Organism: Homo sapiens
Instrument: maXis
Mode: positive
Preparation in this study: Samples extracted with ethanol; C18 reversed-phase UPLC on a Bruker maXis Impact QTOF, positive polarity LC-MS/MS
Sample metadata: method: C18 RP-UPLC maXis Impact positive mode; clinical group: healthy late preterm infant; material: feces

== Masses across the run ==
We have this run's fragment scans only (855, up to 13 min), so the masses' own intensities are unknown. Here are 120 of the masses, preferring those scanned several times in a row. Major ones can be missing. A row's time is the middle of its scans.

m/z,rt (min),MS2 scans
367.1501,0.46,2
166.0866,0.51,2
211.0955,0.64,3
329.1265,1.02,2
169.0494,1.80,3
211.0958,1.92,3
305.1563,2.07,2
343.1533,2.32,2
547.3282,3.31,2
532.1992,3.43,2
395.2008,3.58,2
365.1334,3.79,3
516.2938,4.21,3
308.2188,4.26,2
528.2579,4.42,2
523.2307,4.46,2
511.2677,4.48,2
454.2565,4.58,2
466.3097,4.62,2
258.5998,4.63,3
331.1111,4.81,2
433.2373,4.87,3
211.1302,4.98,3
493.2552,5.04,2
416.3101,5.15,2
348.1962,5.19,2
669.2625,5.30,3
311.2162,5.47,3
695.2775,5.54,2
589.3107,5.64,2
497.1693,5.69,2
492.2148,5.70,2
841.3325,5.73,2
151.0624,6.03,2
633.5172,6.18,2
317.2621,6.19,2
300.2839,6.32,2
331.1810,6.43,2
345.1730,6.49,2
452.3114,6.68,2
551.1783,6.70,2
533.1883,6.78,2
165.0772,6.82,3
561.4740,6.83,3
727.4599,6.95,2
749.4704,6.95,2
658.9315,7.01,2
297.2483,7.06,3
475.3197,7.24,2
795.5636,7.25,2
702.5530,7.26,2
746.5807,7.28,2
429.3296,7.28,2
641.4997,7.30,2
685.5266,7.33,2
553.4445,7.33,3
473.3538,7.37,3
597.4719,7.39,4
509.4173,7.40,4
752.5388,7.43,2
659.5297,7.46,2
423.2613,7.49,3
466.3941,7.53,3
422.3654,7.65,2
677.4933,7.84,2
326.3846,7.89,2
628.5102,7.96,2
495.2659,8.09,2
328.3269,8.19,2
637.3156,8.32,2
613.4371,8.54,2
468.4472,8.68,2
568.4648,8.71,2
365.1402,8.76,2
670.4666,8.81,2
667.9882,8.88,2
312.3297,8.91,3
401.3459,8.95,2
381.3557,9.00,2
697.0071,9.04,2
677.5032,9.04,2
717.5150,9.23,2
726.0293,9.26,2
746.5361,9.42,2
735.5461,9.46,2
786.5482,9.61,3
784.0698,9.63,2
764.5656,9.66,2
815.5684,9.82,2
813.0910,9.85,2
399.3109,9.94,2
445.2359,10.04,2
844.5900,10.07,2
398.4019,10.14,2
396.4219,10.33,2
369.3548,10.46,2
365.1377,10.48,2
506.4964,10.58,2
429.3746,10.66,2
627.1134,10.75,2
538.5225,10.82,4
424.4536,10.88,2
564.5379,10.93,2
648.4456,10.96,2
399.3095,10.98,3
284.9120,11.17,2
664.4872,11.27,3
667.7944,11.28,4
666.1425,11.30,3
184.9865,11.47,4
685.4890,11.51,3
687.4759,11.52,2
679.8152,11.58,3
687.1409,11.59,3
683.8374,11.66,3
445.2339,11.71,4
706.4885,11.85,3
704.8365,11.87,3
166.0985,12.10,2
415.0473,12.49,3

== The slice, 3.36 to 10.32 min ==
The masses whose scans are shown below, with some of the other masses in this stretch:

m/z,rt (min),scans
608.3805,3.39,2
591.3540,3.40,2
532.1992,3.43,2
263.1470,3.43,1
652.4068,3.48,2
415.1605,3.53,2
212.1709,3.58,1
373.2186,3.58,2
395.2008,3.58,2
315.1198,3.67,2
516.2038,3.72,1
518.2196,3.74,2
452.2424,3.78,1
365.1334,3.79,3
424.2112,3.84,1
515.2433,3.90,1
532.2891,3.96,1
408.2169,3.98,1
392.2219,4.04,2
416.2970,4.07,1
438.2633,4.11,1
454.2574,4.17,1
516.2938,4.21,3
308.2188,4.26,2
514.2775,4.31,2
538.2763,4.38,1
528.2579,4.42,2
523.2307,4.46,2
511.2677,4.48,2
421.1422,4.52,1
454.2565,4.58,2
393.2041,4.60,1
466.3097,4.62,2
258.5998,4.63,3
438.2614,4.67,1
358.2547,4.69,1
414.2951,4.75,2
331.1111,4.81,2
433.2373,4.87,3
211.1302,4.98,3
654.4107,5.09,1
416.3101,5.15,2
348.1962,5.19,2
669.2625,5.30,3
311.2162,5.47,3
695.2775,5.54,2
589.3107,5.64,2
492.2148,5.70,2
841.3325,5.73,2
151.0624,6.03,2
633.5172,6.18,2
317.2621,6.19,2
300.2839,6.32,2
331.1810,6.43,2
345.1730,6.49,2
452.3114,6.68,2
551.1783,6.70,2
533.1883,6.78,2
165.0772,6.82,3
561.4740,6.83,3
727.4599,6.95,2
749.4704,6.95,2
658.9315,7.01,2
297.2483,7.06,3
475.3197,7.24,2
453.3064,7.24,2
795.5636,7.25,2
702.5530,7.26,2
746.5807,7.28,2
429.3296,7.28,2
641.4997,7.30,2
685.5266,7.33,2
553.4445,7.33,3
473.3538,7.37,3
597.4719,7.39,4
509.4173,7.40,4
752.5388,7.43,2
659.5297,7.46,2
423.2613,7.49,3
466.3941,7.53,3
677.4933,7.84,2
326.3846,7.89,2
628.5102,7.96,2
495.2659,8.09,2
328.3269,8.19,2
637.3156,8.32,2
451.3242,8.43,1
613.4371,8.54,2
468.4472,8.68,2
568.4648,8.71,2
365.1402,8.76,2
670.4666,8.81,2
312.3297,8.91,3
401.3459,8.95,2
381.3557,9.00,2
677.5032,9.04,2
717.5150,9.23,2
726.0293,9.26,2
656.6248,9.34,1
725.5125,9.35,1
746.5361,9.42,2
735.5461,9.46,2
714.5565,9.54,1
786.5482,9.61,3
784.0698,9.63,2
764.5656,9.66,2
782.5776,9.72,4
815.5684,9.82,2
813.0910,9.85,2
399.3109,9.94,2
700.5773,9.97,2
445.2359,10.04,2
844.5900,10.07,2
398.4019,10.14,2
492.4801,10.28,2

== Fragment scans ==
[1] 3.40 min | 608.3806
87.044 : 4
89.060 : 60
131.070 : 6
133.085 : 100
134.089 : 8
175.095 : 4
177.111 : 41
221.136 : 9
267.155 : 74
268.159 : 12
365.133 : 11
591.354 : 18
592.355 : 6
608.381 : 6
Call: Fragments: 591.354 C26H55O14+, 177.111 C8H17O4+, 133.085 C6H13O3+, 89.060 C4H9O2+. Likely HO-PEG13-OH, OCCOCCOCCOCCOCCOCCOCCOCCOCCOCCOCCOCCOCCO (C26H54O14, [M+NH4]+). Class: Organooxygen compounds.
Candidates for C26H54O14 [M+NH4]+, with the chance of each: 0.72 HO-PEG13-OH, OCCOCCOCCOCCOCCOCCOCCOCCOCCOCCOCCOCCOCCO; 0.28 other

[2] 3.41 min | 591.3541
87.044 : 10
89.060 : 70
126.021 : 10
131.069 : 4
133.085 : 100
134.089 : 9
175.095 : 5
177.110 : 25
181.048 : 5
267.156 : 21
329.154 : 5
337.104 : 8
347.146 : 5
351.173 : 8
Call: Appears at about the same time as scan 1, and together they fit one molecule, C26H54O14, as [M+NH4]+ there and [M+H]+ here. Peaks explained: 177.110 C8H17O4+, 133.085 C6H13O3+, 89.060 C4H9O2+. Likely HO-PEG13-OH, OCCOCCOCCOCCOCCOCCOCCOCCOCCOCCOCCOCCOCCO (C26H54O14, [M+H]+). Class: Organooxygen compounds.
Candidates for C26H54O14 [M+H]+, with the chance of each: 0.74 HO-PEG13-OH, OCCOCCOCCOCCOCCOCCOCCOCCOCCOCCOCCOCCOCCO; 0.26 other

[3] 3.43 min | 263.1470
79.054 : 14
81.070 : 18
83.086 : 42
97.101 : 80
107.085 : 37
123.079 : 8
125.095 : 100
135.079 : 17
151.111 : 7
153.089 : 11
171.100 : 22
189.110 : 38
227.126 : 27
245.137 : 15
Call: Assigned ions: 125.095 C8H13O+, 97.101 C7H13+. Probably MG 9:1;O2, C12H22O6, as [M+H]+.

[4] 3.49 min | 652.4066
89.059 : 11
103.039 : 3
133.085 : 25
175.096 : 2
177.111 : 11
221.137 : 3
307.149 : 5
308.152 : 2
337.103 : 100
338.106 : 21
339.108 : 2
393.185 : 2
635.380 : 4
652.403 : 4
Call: Fragment formulas: 635.380 C28H59O15+, 307.149 C24H19+, 177.111 C8H17O4+, 133.085 C6H13O3+, 89.059 C4H9O2+. Ion formula probably C28H62NO15+.

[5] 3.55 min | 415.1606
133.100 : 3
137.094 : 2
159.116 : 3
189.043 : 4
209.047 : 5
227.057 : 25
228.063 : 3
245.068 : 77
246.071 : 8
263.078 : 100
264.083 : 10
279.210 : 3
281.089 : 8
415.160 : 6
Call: Ion formula probably C19H27O10+. Possibly formed in the source.

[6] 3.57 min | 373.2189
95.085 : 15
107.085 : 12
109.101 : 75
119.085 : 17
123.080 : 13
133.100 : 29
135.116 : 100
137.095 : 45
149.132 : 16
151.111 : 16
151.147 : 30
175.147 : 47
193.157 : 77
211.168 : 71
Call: Fragment formulas: 211.168 C13H23O2+, 193.157 C13H21O+, 175.147 C13H19+, 137.095 C9H13O+, 135.116 C10H15+, 109.101 C8H13+. C19H33O7+; most likely C19H32O7 as [M+H]+. No structure assigned. Class: Fatty Acyls.
Candidates for C19H32O7 [M+H]+, with the chance of each: 0.12 CC1=CC(=O)CC(C)(C)C1CCC(C)OC1OC(CO)C(O)C(O)C1O; 0.88 other

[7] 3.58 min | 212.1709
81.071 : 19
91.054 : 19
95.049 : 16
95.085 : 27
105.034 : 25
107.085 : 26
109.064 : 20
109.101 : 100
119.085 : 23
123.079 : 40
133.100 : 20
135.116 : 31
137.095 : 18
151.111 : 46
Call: The ion is C13H23O2+. What was isolated is the M+1 isotope of that ion.

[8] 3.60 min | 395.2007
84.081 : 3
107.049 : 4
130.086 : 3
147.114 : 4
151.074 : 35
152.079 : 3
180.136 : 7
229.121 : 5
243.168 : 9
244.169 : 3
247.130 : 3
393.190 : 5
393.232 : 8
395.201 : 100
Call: Appears at about the same time as scan 6, and together they fit one molecule, C19H32O7, as [M+H]+ there and [M+Na]+ here. Tentatively Megastigm-5-en-4-one 9-glucoside, CC1=C(CCC(C)OC2OC(CO)C(O)C(O)C2O)C(C)(C)CCC1=O or a related isomer (C19H32O7, [M+Na]+). Class: Fatty Acyls. Another ion of the same compound would help confirm this.

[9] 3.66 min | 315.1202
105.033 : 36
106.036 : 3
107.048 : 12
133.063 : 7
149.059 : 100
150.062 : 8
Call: Ion formula probably C18H19O5+. This scan alone may not settle the call.
Candidates for C18H18O5 [M+H]+, with the chance of each: 0.41 Diethylene glycol dibenzoate, O=C(OCCOCCOC(=O)c1ccccc1)c1ccccc1; 0.59 other

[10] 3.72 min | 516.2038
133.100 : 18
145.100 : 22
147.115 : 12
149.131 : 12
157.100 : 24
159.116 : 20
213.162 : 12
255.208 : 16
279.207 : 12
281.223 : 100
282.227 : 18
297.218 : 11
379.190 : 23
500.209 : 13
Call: Ion formula probably C24H38NO7S2+. This scan alone may not settle the call.

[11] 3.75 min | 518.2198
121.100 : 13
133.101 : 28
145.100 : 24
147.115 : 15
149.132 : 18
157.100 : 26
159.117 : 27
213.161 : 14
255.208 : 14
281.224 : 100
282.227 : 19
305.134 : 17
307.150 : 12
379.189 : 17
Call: Fragment formulas: 281.224 C21H29+, 159.117 C12H15+, 157.100 C12H13+, 149.132 C11H17+, 145.100 C11H13+, 133.101 C10H13+. Ion formula probably C24H40NO7S2+.

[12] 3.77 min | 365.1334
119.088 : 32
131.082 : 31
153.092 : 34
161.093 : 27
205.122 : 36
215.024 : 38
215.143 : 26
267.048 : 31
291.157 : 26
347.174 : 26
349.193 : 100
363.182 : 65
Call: Ion formula probably C20H22NaO5+. This scan alone may not settle the call.

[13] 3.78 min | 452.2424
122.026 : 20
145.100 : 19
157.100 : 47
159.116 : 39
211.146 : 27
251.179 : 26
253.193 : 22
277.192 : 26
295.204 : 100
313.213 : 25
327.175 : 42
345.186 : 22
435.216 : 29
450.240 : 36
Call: C24H38NO5S+; most likely C24H37NO5S as [M+H]+. No structure assigned. Class: Steroids and steroid derivatives.

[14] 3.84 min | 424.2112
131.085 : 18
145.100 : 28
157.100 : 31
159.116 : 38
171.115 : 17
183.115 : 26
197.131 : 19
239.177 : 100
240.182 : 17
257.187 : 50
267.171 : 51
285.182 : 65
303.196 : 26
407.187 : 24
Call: Assigned ions: 285.182 C19H25O2+, 267.171 C19H23O+, 257.187 C18H25O+, 239.177 C18H23+, 159.116 C12H15+, 157.100 C12H13+. Ion formula probably C22H34NO5S+.

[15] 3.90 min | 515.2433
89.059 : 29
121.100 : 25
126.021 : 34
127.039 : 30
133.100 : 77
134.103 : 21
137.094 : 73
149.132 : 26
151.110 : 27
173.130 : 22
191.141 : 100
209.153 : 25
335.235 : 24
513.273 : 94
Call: Fragments: 191.141 C13H19O+, 137.094 C9H13O+, 133.100 C10H13+. C25H39O11+; most likely C25H38O11 as [M+H]+. No structure assigned.
Candidates for C25H38O11 [M+H]+, with the chance of each: 0.09 CC1=CC(=O)CC(C)(C)C1C=CC(C)OC1OC(CO)C(O)C(OC(=O)CC(C)(O)CC(=O)O)C1O (in silico); 0.05 CC1=CC(=O)CC(C)(C)C1C=CC(C)OC1OC(COC(=O)CC(C)(O)CC(=O)O)C(O)C(O)C1O (in silico); 0.86 other

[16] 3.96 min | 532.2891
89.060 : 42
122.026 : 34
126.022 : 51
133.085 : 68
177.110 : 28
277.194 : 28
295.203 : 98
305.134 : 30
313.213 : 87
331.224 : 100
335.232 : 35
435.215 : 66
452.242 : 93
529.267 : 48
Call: C26H46NO8S+; most likely C26H45NO8S as [M+H]+. No structure assigned. Class: Steroids and steroid derivatives. This scan alone may not settle the call.
Candidates for C26H45NO8S [M+H]+, with the chance of each: 0.07 CC(CCC(=O)NCCS(=O)(=O)O)C1CCC2C3C(O)CC4C(O)C(O)CCC4(C)C3CC(O)C12C; 0.04 CC(CCC(=O)NCCS(=O)(=O)O)C1CCC2(O)C3C(O)CC4CC(O)CC(O)C4(C)C3CCC12C; 0.03 CC(CCC(=O)NCCS(=O)(=O)O)C1CCC2C3C(O)C(O)C4CC(O)CCC4(C)C3CC(O)C12C (in silico); 0.86 other

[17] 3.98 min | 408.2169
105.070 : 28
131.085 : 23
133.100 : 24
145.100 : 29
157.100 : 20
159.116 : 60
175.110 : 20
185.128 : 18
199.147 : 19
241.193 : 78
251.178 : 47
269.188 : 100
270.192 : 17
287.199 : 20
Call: Fragment formulas: 269.188 C19H25O+, 241.193 C18H25+. Ion formula probably C22H34NO4S+.

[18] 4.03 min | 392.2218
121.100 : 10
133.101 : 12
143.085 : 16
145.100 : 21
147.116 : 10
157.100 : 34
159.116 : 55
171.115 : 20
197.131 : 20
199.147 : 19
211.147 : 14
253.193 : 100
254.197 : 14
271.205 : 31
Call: Peaks explained: 271.205 C19H27O+, 253.193 C19H25+, 171.115 C13H15+, 159.116 C12H15+, 157.100 C12H13+, 145.100 C11H13+. Ion formula probably C22H34NO3S+.

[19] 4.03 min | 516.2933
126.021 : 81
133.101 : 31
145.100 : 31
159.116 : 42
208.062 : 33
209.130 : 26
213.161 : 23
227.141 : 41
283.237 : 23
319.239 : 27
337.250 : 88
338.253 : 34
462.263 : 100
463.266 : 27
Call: Assigned ions: 462.263 C26H40NO4S+, 337.250 C24H33O+. [M+H]+ of C26H45NO7S; best candidate, uncertain: taurohyocholic acid, CC(CCC(=O)NCCS(=O)(=O)O)C1CCC2C3C(O)C(O)C4CC(O)CCC4(C)C3CCC12C.
Candidates for C26H45NO7S [M+H]+, with the chance of each: 0.55 taurohyocholic acid, CC(CCC(=O)NCCS(=O)(=O)O)C1CCC2C3C(O)C(O)C4CC(O)CCC4(C)C3CCC12C; 0.45 other

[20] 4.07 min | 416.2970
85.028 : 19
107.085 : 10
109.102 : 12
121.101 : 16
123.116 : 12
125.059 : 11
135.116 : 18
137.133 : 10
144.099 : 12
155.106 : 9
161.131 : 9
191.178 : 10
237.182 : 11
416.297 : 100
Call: Ion formula probably C22H42NO6+. This scan alone may not settle the call.

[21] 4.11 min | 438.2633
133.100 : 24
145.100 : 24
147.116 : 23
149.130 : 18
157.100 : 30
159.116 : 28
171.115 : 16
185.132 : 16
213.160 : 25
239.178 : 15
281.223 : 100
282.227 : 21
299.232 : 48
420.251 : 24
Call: Assigned product ions: 171.115 C13H15+, 159.116 C12H15+, 157.100 C12H13+, 147.116 C11H15+, 145.100 C11H13+, 133.100 C10H13+. Ion formula probably C24H40NO4S+.

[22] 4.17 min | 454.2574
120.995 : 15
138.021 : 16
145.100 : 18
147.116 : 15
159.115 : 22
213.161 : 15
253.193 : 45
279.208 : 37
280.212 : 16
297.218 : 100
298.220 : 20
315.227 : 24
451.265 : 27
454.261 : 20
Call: Ion formula probably C24H40NO5S+. This scan alone may not settle the call.

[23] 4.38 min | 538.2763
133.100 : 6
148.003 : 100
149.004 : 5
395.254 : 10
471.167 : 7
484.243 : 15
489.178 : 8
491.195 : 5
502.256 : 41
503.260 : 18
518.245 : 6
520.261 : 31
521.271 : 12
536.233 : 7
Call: Likely Taurocholic acid, CC(CCC(=O)NCCS(=O)(=O)O)C1CCC2C3C(O)CC4CC(O)CCC4(C)C3CC(O)C12C or a close isomer (C26H45NO7S, [M+Na]+). Class: Steroids and steroid derivatives. This scan alone may not settle the call.
Candidates for C26H45NO7S [M+Na]+, with the chance of each: 0.39 Taurocholic acid, CC(CCC(=O)NCCS(=O)(=O)O)C1CCC2C3C(O)CC4CC(O)CCC4(C)C3CC(O)C12C; 0.05 CC(CCC(=O)NCCS(=O)(=O)O)C1CCC2C3C(O)CC4CC(O)CCC4(C)C3(O)CCC12C; 0.04 CC(CCC(=O)NCCS(=O)(=O)O)C1CCC2C3(O)CCC4CC(O)CCC4(C)C3CC(O)C12C; 0.04 CC(CCC(=O)NCCS(=O)(=O)O)C1CCC2C3CC(O)C4CC(O)CCC4(C)C3CC(O)C12C; 0.48 other

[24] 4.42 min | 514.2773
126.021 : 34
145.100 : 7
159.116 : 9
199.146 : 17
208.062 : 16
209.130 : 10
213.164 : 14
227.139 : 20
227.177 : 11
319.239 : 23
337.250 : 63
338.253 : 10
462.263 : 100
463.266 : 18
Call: Assigned product ions: 337.250 C24H33O+, 319.239 C24H31+, 126.021 C2H8NO3S+. The ion is C26H44NO7S+. Class: Steroids and steroid derivatives.

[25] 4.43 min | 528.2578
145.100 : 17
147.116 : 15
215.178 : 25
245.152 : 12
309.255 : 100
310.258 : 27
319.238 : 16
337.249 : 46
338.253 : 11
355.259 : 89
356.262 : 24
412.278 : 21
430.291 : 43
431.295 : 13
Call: Fragment formulas: 355.259 C24H35O2+, 337.249 C24H33O+, 309.255 C23H33+. Ion formula probably C26H42NO8S+. Class: Steroids and steroid derivatives.

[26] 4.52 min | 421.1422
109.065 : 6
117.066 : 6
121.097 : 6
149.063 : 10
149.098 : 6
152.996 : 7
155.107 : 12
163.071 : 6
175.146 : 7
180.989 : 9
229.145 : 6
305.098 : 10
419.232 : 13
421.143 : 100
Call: Ion formula probably C19H26NaO9+. This scan alone may not settle the call.

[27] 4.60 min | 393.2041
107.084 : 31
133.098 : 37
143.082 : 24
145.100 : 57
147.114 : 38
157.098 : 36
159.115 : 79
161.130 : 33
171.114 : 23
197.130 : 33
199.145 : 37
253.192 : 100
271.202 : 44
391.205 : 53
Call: Assigned ions: 253.192 C19H25+, 161.130 C12H17+, 159.115 C12H15+, 145.100 C11H13+. Ion formula probably C22H33O4S+.
Candidates for C22H32O4S [M+H]+, with the chance of each: 0.07 C=CCS(=O)(=O)OC1CCC2(C)C(=CCC3C4CCC(=O)C4(C)CCC32)C1; 0.03 CC12CCC(O)CC1=CCC1C2CCC2(C)C(=O)CC(SCCC(=O)O)C12; 0.90 other

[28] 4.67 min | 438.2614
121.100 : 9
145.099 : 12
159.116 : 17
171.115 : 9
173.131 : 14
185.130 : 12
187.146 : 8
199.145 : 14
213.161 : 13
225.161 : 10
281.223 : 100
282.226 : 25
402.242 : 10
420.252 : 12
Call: Assigned product ions: 173.131 C13H17+, 159.116 C12H15+. C24H40NO4S+; most likely C24H39NO4S as [M+H]+. No structure assigned. Some main peaks are unassigned, so the spectrum may be mixed.

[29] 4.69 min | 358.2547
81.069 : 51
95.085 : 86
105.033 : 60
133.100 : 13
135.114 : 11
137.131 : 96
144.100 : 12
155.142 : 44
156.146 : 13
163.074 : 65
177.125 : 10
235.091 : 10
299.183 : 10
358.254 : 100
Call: Ion formula probably C19H36NO5+. This scan alone may not settle the call.

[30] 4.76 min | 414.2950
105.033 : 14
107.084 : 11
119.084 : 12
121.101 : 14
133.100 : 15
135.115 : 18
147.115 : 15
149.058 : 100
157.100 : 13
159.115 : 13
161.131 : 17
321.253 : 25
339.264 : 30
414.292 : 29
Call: Fragments: 161.131 C12H17+, 149.058 C9H9O2+, 135.115 C10H15+, 133.100 C10H13+. Likely glycodeoxycholic acid, CC(CCC(=O)NCC(=O)O)C1CCC2C3CCC4CC(O)CCC4(C)C3CC(O)C12C or a close isomer (C26H43NO5, [M+H-2H2O]+). Class: Steroids and steroid derivatives.
Candidates for C26H43NO5 [M+H-2H2O]+, with the chance of each: 0.18 glycodeoxycholic acid, CC(CCC(=O)NCC(=O)O)C1CCC2C3CCC4CC(O)CCC4(C)C3CC(O)C12C; 0.07 Glycoursodeoxycholic acid, CC(CCC(=O)NCC(=O)O)C1CCC2C3C(O)CC4CC(O)CCC4(C)C3CCC12C; 0.04 Glycohyodeoxycholic acid, CC(CCC(=O)NCC(=O)O)C1CCC2C3CC(O)C4CC(O)CCC4(C)C3CCC12C; 0.71 other

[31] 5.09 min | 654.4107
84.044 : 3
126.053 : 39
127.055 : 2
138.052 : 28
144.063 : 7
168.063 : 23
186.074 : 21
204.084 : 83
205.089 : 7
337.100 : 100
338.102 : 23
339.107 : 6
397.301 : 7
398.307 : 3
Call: C35H60NO10+; most likely C35H59NO10 as [M+H]+. No structure assigned.

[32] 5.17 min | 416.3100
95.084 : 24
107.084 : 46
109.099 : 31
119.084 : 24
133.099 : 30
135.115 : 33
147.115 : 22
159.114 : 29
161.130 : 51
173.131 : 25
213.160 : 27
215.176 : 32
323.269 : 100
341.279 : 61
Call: Fragment formulas: 323.269 C24H35+, 161.130 C12H17+. Likely Glycolithocholic acid, CC(CCC(=O)NCC(=O)O)C1CCC2C3CCC4CC(O)CCC4(C)C3CCC12C or a close isomer (C26H43NO4, [M+H-H2O]+). Class: Steroids and steroid derivatives.
Candidates for C26H43NO4 [M+H-H2O]+, with the chance of each: 0.22 Glycolithocholic acid, CC(CCC(=O)NCC(=O)O)C1CCC2C3CCC4CC(O)CCC4(C)C3CCC12C; 0.78 other

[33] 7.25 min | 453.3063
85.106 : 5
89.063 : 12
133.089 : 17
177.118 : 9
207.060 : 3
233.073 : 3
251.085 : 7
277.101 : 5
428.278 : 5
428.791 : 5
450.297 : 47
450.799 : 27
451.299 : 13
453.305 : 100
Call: Ion formula probably C22H45O9+. This spectrum alone may not be enough to confirm it. Some main peaks are unassigned, so the spectrum may be mixed.

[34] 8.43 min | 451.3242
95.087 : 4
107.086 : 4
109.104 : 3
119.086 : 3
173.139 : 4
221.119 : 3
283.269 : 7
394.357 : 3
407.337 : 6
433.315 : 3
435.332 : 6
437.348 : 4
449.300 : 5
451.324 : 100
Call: Ion formula probably C30H43O3+. This scan alone may not settle the call.

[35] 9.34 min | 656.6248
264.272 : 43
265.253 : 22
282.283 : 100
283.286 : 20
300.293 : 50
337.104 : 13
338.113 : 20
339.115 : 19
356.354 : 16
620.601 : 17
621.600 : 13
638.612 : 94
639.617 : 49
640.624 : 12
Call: Assigned ions: 638.612 C40H80NO4+, 620.601 C40H78NO3+, 265.253 C18H33O+. The ion is C40H82NO5+.

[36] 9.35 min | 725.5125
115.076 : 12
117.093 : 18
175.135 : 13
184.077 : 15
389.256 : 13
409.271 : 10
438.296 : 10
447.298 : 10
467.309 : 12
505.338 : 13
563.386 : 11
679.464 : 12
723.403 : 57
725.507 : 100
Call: Ion formula probably C41H74O8P+. Another ion of the same compound would help confirm this.

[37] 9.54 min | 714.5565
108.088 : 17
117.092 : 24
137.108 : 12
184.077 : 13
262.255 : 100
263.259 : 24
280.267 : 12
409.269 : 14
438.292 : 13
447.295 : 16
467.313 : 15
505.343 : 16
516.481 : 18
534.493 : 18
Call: Assigned ions: 534.493 C34H64NO3+, 516.481 C34H62NO2+, 262.255 C18H32N+, 117.092 C6H13O2+. Probably HexCer 34:2;O3, C40H75NO9, as [M+H]+.

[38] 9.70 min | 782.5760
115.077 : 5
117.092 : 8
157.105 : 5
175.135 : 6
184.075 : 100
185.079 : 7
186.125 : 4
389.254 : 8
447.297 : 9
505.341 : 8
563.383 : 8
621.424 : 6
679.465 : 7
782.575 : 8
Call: Fragments: 505.341 C30H50O4P+, 117.092 C6H13O2+. C44H81NO8P+; most likely C44H80NO8P as [M+H]+. No structure assigned. Class: Glycerophospholipids.

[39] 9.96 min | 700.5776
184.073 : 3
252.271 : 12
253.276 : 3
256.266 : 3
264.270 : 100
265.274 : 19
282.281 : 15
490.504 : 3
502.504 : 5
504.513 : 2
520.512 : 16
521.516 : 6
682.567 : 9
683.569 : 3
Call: Fragments: 520.512 C34H66NO2+, 282.281 C18H36NO+, 264.270 C18H34N+, 252.271 C17H34N+. A weak lead: HexCer 34:1;O2, C40H77NO8, [M+H]+.

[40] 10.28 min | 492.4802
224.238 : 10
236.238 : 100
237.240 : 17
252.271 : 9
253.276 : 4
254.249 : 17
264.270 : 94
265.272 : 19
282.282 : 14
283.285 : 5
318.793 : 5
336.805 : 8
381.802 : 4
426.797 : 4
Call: Fragment formulas: 264.270 C18H34N+, 236.238 C16H30N+. A weak lead: Cer 32:1;O2, C32H63NO3, [M+H-H2O]+.

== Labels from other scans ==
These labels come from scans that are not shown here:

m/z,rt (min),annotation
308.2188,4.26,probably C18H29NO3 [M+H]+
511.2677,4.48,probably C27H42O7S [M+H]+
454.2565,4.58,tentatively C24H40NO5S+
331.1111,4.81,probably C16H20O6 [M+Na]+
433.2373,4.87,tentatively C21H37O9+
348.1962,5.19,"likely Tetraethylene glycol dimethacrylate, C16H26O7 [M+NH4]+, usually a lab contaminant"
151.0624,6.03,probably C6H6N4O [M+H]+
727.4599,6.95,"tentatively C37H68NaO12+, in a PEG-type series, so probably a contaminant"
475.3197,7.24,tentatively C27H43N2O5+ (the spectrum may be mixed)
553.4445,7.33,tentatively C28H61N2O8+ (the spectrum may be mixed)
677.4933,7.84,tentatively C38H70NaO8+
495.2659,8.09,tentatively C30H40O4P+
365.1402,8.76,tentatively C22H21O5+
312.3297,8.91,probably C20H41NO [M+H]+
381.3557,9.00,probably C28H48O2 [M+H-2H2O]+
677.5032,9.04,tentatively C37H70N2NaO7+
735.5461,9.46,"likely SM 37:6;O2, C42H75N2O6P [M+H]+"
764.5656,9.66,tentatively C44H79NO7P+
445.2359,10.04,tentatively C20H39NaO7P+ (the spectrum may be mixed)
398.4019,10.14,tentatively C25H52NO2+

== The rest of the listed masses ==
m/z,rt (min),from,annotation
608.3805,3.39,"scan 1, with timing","probably [M+NH4]+ of the molecule that gives 591.3540 (likely HO-PEG13-OH), usually a lab contaminant"
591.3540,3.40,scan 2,"likely HO-PEG13-OH, C26H54O14 [M+H]+, usually a lab contaminant"
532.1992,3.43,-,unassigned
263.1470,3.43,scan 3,"likely MG 9:1;O2, C12H22O6 [M+H]+"
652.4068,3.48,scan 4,tentatively C28H62NO15+
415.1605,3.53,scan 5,tentatively C19H27O10+
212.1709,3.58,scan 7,perhaps an isotope peak of C13H23O2+
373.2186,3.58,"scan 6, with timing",probably [M+H]+ of the molecule that gives 395.2008 (tentatively Megastigm-5-en-4-one 9-glucoside or an isomer)
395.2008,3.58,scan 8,"tentatively Megastigm-5-en-4-one 9-glucoside or an isomer, C19H32O7 [M+Na]+"
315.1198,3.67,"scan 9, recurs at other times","tentatively C18H19O5+ (perhaps background, or a peak's tail)"
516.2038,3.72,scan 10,tentatively C24H38NO7S2+
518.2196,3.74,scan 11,tentatively C24H40NO7S2+
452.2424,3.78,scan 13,probably C24H37NO5S [M+H]+
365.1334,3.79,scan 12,tentatively C20H22NaO5+
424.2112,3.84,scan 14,tentatively C22H34NO5S+
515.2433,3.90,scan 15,probably C25H38O11 [M+H]+
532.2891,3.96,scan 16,probably C26H45NO8S [M+H]+
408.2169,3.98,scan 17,tentatively C22H34NO4S+
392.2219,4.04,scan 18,tentatively C22H34NO3S+
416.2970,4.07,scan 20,tentatively C22H42NO6+
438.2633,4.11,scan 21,tentatively C24H40NO4S+
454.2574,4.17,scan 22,tentatively C24H40NO5S+
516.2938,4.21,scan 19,"tentatively taurohyocholic acid, C26H45NO7S [M+H]+"
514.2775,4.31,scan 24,C26H44NO7S+
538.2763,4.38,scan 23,"likely Taurocholic acid or an isomer, C26H45NO7S [M+Na]+"
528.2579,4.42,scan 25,tentatively C26H42NO8S+
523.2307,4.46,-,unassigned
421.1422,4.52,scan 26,tentatively C19H26NaO9+
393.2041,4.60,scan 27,tentatively C22H33O4S+
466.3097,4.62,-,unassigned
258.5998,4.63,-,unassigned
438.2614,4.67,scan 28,probably C24H39NO4S [M+H]+ (the spectrum may be mixed)
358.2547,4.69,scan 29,tentatively C19H36NO5+
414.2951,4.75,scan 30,"likely glycodeoxycholic acid or an isomer, C26H43NO5 [M+H-2H2O]+"
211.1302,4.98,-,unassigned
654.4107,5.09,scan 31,probably C35H59NO10 [M+H]+
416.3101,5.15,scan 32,"likely Glycolithocholic acid or an isomer, C26H43NO4 [M+H-H2O]+"
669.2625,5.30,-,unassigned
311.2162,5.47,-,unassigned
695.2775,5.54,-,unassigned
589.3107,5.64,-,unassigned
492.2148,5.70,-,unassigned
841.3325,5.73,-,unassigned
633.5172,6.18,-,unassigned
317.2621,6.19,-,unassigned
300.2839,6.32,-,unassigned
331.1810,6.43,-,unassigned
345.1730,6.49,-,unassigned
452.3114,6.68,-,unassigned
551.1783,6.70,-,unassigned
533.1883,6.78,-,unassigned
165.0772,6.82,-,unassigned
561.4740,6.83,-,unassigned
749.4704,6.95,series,"likely an ethoxylated polymer, in a series with steps of C2H4O"
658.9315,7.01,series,"likely an ethoxylated polymer, in a series with steps of C2H4O"
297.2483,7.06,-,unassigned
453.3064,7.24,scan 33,tentatively C22H45O9+ (the spectrum may be mixed)
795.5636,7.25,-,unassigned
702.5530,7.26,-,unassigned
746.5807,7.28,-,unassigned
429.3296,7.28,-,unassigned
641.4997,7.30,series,"likely an ethoxylated polymer, in a series with steps of C2H4O"
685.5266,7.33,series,"likely an ethoxylated polymer, in a series with steps of C2H4O"
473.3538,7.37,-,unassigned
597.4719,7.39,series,"likely an ethoxylated polymer, in a series with steps of C2H4O"
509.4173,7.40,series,"likely an ethoxylated polymer, in a series with steps of C2H4O"
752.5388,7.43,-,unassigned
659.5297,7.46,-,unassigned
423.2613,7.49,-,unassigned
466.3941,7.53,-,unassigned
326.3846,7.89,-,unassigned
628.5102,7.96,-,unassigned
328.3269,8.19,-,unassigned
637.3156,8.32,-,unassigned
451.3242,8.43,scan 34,tentatively C30H43O3+
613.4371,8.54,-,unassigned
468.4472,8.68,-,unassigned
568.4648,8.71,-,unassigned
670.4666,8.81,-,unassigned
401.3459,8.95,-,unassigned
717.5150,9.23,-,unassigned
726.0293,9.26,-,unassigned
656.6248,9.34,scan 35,probably C40H82NO5+
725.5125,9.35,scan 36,tentatively C41H74O8P+
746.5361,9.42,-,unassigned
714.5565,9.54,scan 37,"likely HexCer 34:2;O3, C40H75NO9 [M+H]+"
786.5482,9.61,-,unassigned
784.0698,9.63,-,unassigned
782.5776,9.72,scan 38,probably C44H80NO8P [M+H]+
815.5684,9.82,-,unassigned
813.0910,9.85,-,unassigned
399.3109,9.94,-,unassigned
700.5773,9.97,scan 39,"tentatively HexCer 34:1;O2, C40H77NO8 [M+H]+"
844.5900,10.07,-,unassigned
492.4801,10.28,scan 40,"tentatively Cer 32:1;O2, C32H63NO3 [M+H-H2O]+"

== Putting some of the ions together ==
- At 3.40 min, 2 masses probably come from one molecule, likely HO-PEG13-OH (C26H54O14), usually a lab contaminant: 591.3540 [M+H]+ and 608.3805 [M+NH4]+.
- At 3.58 min, 2 masses probably come from one molecule, tentatively Megastigm-5-en-4-one 9-glucoside or an isomer (C19H32O7): 395.2008 [M+Na]+ and 373.2186 [M+H]+.